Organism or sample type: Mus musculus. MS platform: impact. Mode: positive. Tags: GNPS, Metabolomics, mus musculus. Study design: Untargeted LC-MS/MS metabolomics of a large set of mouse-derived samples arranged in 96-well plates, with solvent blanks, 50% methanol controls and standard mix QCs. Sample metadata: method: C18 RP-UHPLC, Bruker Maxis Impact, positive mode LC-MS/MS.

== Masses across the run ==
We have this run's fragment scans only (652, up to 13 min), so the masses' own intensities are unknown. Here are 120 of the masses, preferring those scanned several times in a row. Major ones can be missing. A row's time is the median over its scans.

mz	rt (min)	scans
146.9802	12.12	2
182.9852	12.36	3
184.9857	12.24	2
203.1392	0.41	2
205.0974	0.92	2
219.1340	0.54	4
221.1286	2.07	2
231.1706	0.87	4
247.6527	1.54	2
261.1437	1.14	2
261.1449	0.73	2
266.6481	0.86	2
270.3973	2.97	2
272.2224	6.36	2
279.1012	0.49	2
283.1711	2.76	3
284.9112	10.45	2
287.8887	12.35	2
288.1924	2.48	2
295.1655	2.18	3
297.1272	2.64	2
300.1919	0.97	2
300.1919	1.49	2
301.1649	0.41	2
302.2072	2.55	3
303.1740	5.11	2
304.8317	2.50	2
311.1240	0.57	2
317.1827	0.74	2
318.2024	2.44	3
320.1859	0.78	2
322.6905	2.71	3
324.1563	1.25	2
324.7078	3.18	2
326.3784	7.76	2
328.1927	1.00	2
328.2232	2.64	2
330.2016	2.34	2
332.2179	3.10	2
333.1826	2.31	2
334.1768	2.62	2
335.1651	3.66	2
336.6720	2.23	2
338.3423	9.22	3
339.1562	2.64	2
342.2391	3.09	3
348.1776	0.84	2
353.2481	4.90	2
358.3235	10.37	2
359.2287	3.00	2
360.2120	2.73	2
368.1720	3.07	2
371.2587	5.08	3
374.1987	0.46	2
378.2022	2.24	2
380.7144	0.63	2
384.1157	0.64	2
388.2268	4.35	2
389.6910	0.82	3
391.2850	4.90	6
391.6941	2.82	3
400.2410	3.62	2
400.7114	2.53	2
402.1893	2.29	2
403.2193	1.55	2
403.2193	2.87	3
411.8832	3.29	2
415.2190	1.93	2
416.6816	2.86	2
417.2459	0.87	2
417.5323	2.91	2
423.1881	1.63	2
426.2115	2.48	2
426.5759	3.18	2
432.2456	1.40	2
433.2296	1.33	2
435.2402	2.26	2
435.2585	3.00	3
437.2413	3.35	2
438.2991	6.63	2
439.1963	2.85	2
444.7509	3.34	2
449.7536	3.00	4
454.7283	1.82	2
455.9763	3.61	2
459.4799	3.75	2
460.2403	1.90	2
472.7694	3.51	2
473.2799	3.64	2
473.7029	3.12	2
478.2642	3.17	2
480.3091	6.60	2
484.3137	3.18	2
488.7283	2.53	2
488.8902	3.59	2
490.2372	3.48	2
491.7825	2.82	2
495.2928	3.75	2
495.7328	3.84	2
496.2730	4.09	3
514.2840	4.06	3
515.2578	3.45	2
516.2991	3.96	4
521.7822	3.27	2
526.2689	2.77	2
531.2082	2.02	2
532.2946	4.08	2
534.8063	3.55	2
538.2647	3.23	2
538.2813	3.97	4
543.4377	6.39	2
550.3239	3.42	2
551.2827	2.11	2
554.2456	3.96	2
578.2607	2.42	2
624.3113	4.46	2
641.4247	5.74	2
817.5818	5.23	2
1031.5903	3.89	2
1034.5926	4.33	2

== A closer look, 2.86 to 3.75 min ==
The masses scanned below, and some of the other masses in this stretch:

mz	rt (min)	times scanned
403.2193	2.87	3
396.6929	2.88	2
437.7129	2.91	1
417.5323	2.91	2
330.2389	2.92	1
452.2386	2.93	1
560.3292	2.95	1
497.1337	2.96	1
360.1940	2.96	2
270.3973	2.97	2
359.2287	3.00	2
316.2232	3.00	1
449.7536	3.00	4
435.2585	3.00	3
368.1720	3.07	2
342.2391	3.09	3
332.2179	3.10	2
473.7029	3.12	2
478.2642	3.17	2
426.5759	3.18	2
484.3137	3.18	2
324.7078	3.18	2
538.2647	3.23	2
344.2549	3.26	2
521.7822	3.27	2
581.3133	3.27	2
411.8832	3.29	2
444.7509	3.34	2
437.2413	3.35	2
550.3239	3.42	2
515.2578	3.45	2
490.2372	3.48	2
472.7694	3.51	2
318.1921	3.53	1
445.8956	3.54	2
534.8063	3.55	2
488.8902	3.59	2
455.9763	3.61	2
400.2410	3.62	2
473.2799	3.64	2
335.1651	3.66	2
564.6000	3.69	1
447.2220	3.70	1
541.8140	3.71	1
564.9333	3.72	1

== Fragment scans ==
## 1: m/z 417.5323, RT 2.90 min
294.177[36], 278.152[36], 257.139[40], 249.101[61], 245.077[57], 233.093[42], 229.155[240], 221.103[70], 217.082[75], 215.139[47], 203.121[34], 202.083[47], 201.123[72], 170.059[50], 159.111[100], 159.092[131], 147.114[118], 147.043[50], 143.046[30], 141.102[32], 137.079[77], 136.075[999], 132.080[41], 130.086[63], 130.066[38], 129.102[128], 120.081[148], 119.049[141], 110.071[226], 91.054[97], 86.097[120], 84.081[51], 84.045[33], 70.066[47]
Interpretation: Small ions: 159.092 C10H11N2+, 110.071 C5H8N3+, 91.054 C7H7+, 84.081 C5H10N+.

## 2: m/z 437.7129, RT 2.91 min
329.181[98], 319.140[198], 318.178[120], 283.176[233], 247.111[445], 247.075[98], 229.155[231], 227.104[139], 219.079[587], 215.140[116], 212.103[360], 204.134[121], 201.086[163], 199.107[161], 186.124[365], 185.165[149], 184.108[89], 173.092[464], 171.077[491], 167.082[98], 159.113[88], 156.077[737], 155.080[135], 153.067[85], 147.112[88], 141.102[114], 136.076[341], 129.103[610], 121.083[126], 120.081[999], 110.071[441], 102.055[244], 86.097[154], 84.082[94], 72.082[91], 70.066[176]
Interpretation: Small ions: 173.092 C7H13N2O3+, 171.077 C7H11N2O3+, 159.113 C7H15N2O2+, 156.077 C6H10N3O2+, 147.112 C6H15N2O2+, 141.102 C7H13N2O+, 110.071 C5H8N3+, 102.055 C4H8NO2+.

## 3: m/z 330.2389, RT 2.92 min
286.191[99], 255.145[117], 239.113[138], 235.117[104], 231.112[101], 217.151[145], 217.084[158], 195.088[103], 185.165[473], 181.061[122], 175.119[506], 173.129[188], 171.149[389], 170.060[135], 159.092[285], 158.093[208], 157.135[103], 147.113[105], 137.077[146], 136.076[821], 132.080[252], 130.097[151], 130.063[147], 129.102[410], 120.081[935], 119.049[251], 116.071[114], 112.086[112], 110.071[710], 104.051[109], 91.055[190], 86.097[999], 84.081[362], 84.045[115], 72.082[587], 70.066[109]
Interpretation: Ion C16H32N3O4+, likely [M+H]+ of C16H31N3O4; structure open.
Peak assignments: m/z 185.165 C10H21N2O+ | m/z 181.061 C8H9N2O3+ | m/z 173.129 C8H17N2O2+ | m/z 171.149 C9H19N2O+ | m/z 170.060 C11H8NO+ | m/z 159.092 C10H11N2+ | m/z 147.113 C6H15N2O2+ | m/z 132.080 C9H10N+ | m/z 130.097 C5H12N3O+ | m/z 119.049 C8H7O+ | m/z 116.071 C5H10NO2+ | m/z 112.086 C5H10N3+ | m/z 110.071 C5H8N3+ | m/z 86.097 C5H12N+ | m/z 84.081 C5H10N+ | m/z 84.045 C4H6NO+ | m/z 72.082 C4H10N+

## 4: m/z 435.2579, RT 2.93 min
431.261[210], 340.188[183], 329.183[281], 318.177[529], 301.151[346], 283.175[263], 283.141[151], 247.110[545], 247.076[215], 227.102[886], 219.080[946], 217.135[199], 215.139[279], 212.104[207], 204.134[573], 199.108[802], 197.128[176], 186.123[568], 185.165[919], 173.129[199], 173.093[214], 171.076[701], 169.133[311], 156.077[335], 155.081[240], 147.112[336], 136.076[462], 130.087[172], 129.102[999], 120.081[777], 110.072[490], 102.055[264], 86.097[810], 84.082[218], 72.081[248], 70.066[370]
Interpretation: Small ions: 171.076 C7H11N2O3+, 156.077 C6H10N3O2+, 147.112 C6H15N2O2+, 130.087 C6H12NO2+, 110.072 C5H8N3+, 102.055 C4H8NO2+, 86.097 C5H12N+, 72.081 C4H10N+.

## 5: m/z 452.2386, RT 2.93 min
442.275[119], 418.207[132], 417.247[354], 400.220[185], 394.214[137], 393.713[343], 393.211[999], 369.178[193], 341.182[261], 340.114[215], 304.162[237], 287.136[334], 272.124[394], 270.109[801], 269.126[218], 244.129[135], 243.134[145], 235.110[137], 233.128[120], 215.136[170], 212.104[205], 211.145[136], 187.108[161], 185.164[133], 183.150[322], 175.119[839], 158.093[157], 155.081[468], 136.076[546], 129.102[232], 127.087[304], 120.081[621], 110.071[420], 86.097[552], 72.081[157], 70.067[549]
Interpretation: Small ions: 155.081 C7H11N2O2+, 127.087 C6H11N2O+, 110.071 C5H8N3+, 86.097 C5H12N+, 72.081 C4H10N+.

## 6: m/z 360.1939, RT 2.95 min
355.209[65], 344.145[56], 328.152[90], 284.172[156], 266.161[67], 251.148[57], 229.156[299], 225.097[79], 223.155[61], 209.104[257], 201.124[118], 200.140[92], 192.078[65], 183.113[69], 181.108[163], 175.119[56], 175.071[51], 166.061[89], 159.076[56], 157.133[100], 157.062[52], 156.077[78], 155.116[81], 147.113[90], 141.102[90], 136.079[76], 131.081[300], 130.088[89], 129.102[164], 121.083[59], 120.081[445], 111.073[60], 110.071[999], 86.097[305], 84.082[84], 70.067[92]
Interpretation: Tentative composition C16H30N3O4S+. This scan alone may not settle the call.
Peak assignments: m/z 284.172 C14H24N2O4+• | m/z 229.156 C11H21N2O3+ | m/z 209.104 C11H15NO3+• | m/z 201.124 C9H17N2O3+ | m/z 200.140 C9H18N3O2+ | m/z 183.113 C9H15N2O2+ | m/z 175.071 C6H11N2O4+ | m/z 166.061 C7H8N3O2+ | m/z 159.076 C6H11N2O3+ | m/z 157.133 C8H17N2O+ | m/z 156.077 C6H10N3O2+ | m/z 147.113 C6H15N2O2+ | m/z 141.102 C7H13N2O+ | m/z 131.081 C5H11N2O2+ | m/z 110.071 C5H8N3+ | m/z 86.097 C5H12N+ | m/z 84.082 C5H10N+
Possible structures for C16H29N3O4S [M+H]+ (probability): Met-Pro-Ile, CCC(C)C(NC(=O)C1CCCN1C(=O)C(N)CCSC)C(=O)O (16%) | Met-Pro-Leu, CSCCC(N)C(=O)N1CCCC1C(=O)NC(CC(C)C)C(=O)O (13%) | other (71%)

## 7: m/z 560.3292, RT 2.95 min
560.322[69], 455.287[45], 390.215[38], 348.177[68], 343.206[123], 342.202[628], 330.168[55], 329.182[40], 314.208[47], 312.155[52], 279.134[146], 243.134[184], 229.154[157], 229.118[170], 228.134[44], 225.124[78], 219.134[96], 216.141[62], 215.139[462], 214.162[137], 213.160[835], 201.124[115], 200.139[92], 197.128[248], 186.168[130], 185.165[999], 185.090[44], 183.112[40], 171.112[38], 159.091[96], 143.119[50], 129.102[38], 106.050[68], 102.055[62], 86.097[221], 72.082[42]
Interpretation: [M+H]+ of C25H45N5O9; a weak lead is CCC(C)C(NC(=O)C(NC(=O)C(CC(C)C)NC(=O)C(N)CCC(=O)O)C(C)C)C(=O)NC(CO)C(=O)O or something close to it.
Peak assignments: m/z 455.287 C22H39N4O6+ | m/z 348.177 C14H26N3O7+ | m/z 342.202 C16H28N3O5+ | m/z 329.182 C14H25N4O5+ | m/z 314.208 C15H28N3O4+ | m/z 312.155 C14H22N3O5+ | m/z 279.134 C14H19N2O4+ | m/z 243.134 C11H19N2O4+ | m/z 229.154 C11H21N2O3+ | m/z 229.118 C10H17N2O4+ | m/z 228.134 C10H18N3O3+ | m/z 225.124 C11H17N2O3+ | m/z 219.134 C9H19N2O4+ | m/z 215.139 C10H19N2O3+ | m/z 213.160 C11H21N2O2+ | m/z 201.124 C9H17N2O3+ | m/z 200.139 C9H18N3O2+ | m/z 197.128 C10H17N2O2+ | m/z 185.165 C10H21N2O+ | m/z 106.050 C3H8NO3+ | m/z 102.055 C4H8NO2+ | m/z 86.097 C5H12N+

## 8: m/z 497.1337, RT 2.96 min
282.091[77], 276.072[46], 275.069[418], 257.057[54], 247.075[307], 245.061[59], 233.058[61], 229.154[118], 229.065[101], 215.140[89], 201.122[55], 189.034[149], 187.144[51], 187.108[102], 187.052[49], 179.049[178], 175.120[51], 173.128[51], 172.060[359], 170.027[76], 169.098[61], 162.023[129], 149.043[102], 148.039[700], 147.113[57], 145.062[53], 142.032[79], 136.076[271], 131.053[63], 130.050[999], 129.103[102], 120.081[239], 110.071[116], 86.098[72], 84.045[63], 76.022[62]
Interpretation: Tentative composition C20H25N4O9S+.
Peak assignments: m/z 282.091 C12H16N3O3S+ | m/z 275.069 C10H15N2O5S+ | m/z 245.061 C5H13N2O9+ | m/z 215.140 C10H19N2O3+ | m/z 187.144 C9H19N2O2+ | m/z 187.108 C8H15N2O3+ | m/z 175.120 C6H15N4O2+ | m/z 173.128 C8H17N2O2+ | m/z 172.060 C7H10NO4+ | m/z 170.027 C7H8NO2S+ | m/z 169.098 C8H13N2O2+ | m/z 162.023 C5H8NO3S+ | m/z 148.039 C8H6NO2+ | m/z 147.113 C6H15N2O2+ | m/z 142.032 C6H8NOS+ | m/z 130.050 C5H8NO3+ | m/z 110.071 C5H8N3+ | m/z 84.045 C4H6NO+ | m/z 76.022 C2H6NS+

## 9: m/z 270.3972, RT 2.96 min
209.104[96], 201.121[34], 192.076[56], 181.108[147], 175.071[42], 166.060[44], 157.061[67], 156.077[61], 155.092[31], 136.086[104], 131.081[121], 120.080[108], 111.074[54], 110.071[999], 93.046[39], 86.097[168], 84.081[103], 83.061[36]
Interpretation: No confident match or formula.

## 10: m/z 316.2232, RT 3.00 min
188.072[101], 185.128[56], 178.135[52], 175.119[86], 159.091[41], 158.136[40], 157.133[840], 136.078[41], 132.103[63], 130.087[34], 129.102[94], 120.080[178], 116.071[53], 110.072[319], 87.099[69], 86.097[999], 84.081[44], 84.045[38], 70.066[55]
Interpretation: Ion C15H30N3O4+, likely [M+H]+ of C15H29N3O4; structure open.
Peak assignments: m/z 185.128 C9H17N2O2+ | m/z 159.091 C10H11N2+ | m/z 157.133 C8H17N2O+ | m/z 116.071 C5H10NO2+ | m/z 110.072 C5H8N3+ | m/z 86.097 C5H12N+ | m/z 84.081 C5H10N+

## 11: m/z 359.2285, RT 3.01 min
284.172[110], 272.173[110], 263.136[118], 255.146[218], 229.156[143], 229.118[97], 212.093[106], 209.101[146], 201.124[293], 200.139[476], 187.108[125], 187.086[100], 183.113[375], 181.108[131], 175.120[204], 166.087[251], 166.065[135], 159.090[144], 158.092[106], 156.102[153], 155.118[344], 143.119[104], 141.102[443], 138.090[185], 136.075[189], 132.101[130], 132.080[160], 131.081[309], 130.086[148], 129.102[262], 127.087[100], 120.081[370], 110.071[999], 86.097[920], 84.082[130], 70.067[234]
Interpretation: Tentative composition C16H31N4O5+. This scan alone may not settle the call.
Peak assignments: m/z 284.172 C14H24N2O4+• | m/z 263.136 C9H19N4O5+ (C7H12 lost) | m/z 255.146 C11H19N4O3+ | m/z 229.118 C10H17N2O4+ | m/z 201.124 C9H17N2O3+ | m/z 200.139 C9H18N3O2+ | m/z 187.108 C8H15N2O3+ | m/z 187.086 C11H11N2O+ | m/z 183.113 C9H15N2O2+ | m/z 166.065 C12H8N+ | m/z 158.092 C6H12N3O2+ | m/z 156.102 C8H14NO2+ | m/z 155.118 C8H15N2O+ | m/z 141.102 C7H13N2O+ | m/z 138.090 C6H10N4+• | m/z 132.080 C9H10N+ | m/z 131.081 C5H11N2O2+ | m/z 130.086 C6H12NO2+ | m/z 127.087 C6H11N2O+ | m/z 110.071 C5H8N3+ | m/z 86.097 C5H12N+

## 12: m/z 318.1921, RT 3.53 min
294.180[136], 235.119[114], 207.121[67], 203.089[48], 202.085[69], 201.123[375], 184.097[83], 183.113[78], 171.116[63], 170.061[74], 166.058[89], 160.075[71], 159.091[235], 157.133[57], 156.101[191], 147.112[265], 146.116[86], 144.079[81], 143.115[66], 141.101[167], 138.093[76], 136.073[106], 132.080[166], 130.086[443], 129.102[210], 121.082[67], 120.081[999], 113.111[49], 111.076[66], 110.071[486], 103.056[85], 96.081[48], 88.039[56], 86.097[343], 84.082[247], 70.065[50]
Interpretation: Tentative composition C15H28NO6+. The call may need more than this one scan.

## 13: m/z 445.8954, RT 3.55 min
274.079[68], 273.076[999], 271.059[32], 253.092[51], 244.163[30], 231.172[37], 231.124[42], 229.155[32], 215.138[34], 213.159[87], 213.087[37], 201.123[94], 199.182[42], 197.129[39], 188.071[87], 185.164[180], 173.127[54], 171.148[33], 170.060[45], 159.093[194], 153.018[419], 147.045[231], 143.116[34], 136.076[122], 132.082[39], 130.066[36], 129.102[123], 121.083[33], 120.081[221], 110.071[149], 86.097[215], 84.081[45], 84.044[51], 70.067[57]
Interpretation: Small ions: 110.071 C5H8N3+, 86.097 C5H12N+, 84.044 C4H6NO+.

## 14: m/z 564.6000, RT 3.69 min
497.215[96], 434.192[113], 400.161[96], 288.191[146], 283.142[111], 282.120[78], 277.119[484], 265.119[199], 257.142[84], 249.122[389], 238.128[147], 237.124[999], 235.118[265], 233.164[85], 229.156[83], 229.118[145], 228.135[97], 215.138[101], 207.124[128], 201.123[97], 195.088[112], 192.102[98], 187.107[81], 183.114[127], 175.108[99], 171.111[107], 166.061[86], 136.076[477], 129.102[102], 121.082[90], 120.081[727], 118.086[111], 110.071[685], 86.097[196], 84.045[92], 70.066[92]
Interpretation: Small ions: 118.086 C5H12NO2+, 110.071 C5H8N3+, 70.066 C4H8N+.

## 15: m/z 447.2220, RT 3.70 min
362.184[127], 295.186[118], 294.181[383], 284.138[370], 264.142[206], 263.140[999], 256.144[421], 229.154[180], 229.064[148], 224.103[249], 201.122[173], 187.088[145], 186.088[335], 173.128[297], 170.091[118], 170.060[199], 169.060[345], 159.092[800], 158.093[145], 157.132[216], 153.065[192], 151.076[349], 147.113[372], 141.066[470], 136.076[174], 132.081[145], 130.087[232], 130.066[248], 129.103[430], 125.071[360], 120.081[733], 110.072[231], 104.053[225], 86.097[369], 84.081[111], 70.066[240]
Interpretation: Small ions: 169.060 C7H9N2O3+, 159.092 C10H11N2+, 147.113 C6H15N2O2+, 141.066 C6H9N2O2+, 132.081 C9H10N+, 130.087 C6H12NO2+, 130.066 C9H8N+, 125.071 C6H9N2O+, 84.081 C5H10N+.

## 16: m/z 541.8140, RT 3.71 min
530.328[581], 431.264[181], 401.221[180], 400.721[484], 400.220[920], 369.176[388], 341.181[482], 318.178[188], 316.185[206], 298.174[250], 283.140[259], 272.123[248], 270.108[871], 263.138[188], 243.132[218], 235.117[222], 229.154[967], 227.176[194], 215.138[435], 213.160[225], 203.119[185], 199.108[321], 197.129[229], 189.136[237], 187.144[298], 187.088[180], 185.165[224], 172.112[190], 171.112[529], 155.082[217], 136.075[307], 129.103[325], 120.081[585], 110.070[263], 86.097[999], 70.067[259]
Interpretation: Small ions: 172.112 C12H14N+, 155.082 C7H11N2O2+.

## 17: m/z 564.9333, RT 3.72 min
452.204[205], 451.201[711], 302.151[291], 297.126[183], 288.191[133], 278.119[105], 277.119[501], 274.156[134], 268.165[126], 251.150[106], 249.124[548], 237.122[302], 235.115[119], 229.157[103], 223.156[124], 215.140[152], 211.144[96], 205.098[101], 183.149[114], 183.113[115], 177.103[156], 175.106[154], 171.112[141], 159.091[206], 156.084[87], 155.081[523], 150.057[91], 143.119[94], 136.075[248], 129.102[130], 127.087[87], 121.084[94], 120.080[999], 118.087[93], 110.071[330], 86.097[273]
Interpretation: Small ions: 155.081 C7H11N2O2+, 143.119 C7H15N2O+, 127.087 C6H11N2O+, 118.087 C5H12NO2+, 110.071 C5H8N3+, 86.097 C5H12N+.

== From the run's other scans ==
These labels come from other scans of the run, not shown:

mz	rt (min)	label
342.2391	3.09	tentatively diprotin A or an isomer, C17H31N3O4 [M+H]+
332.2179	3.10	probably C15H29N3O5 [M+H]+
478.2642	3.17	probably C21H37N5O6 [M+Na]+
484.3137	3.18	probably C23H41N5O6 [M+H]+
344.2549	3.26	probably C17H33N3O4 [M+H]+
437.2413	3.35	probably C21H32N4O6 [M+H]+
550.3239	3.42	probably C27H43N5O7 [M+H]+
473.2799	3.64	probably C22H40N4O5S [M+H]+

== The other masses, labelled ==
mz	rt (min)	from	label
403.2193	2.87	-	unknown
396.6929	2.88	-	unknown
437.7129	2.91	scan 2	unknown
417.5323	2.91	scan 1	unknown
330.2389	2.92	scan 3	probably C16H31N3O4 [M+H]+
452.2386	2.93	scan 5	unknown
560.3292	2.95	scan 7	tentatively CCC(C)C(NC(=O)C(NC(=O)C(CC(C)C)NC(=O)C(N)CCC(=O)O)C(C)C)C(=O)NC(CO)C(=O)O or an isomer, C25H45N5O9 [M+H]+
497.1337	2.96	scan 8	tentatively C20H25N4O9S+
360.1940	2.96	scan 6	tentatively C16H30N3O4S+
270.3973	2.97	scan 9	unknown
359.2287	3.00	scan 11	tentatively C16H31N4O5+
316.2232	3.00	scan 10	probably C15H29N3O4 [M+H]+
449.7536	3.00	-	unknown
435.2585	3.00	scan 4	unknown
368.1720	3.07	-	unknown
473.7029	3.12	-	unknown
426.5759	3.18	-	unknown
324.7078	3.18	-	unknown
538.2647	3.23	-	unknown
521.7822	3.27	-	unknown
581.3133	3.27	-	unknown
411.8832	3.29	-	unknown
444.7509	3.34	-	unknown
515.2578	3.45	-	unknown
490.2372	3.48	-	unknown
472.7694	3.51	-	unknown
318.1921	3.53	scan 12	tentatively C15H28NO6+
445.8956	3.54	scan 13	unknown
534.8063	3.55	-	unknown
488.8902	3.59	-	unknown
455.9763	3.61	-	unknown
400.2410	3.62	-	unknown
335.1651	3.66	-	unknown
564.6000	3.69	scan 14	unknown
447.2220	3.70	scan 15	unknown
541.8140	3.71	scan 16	unknown
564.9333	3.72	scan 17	unknown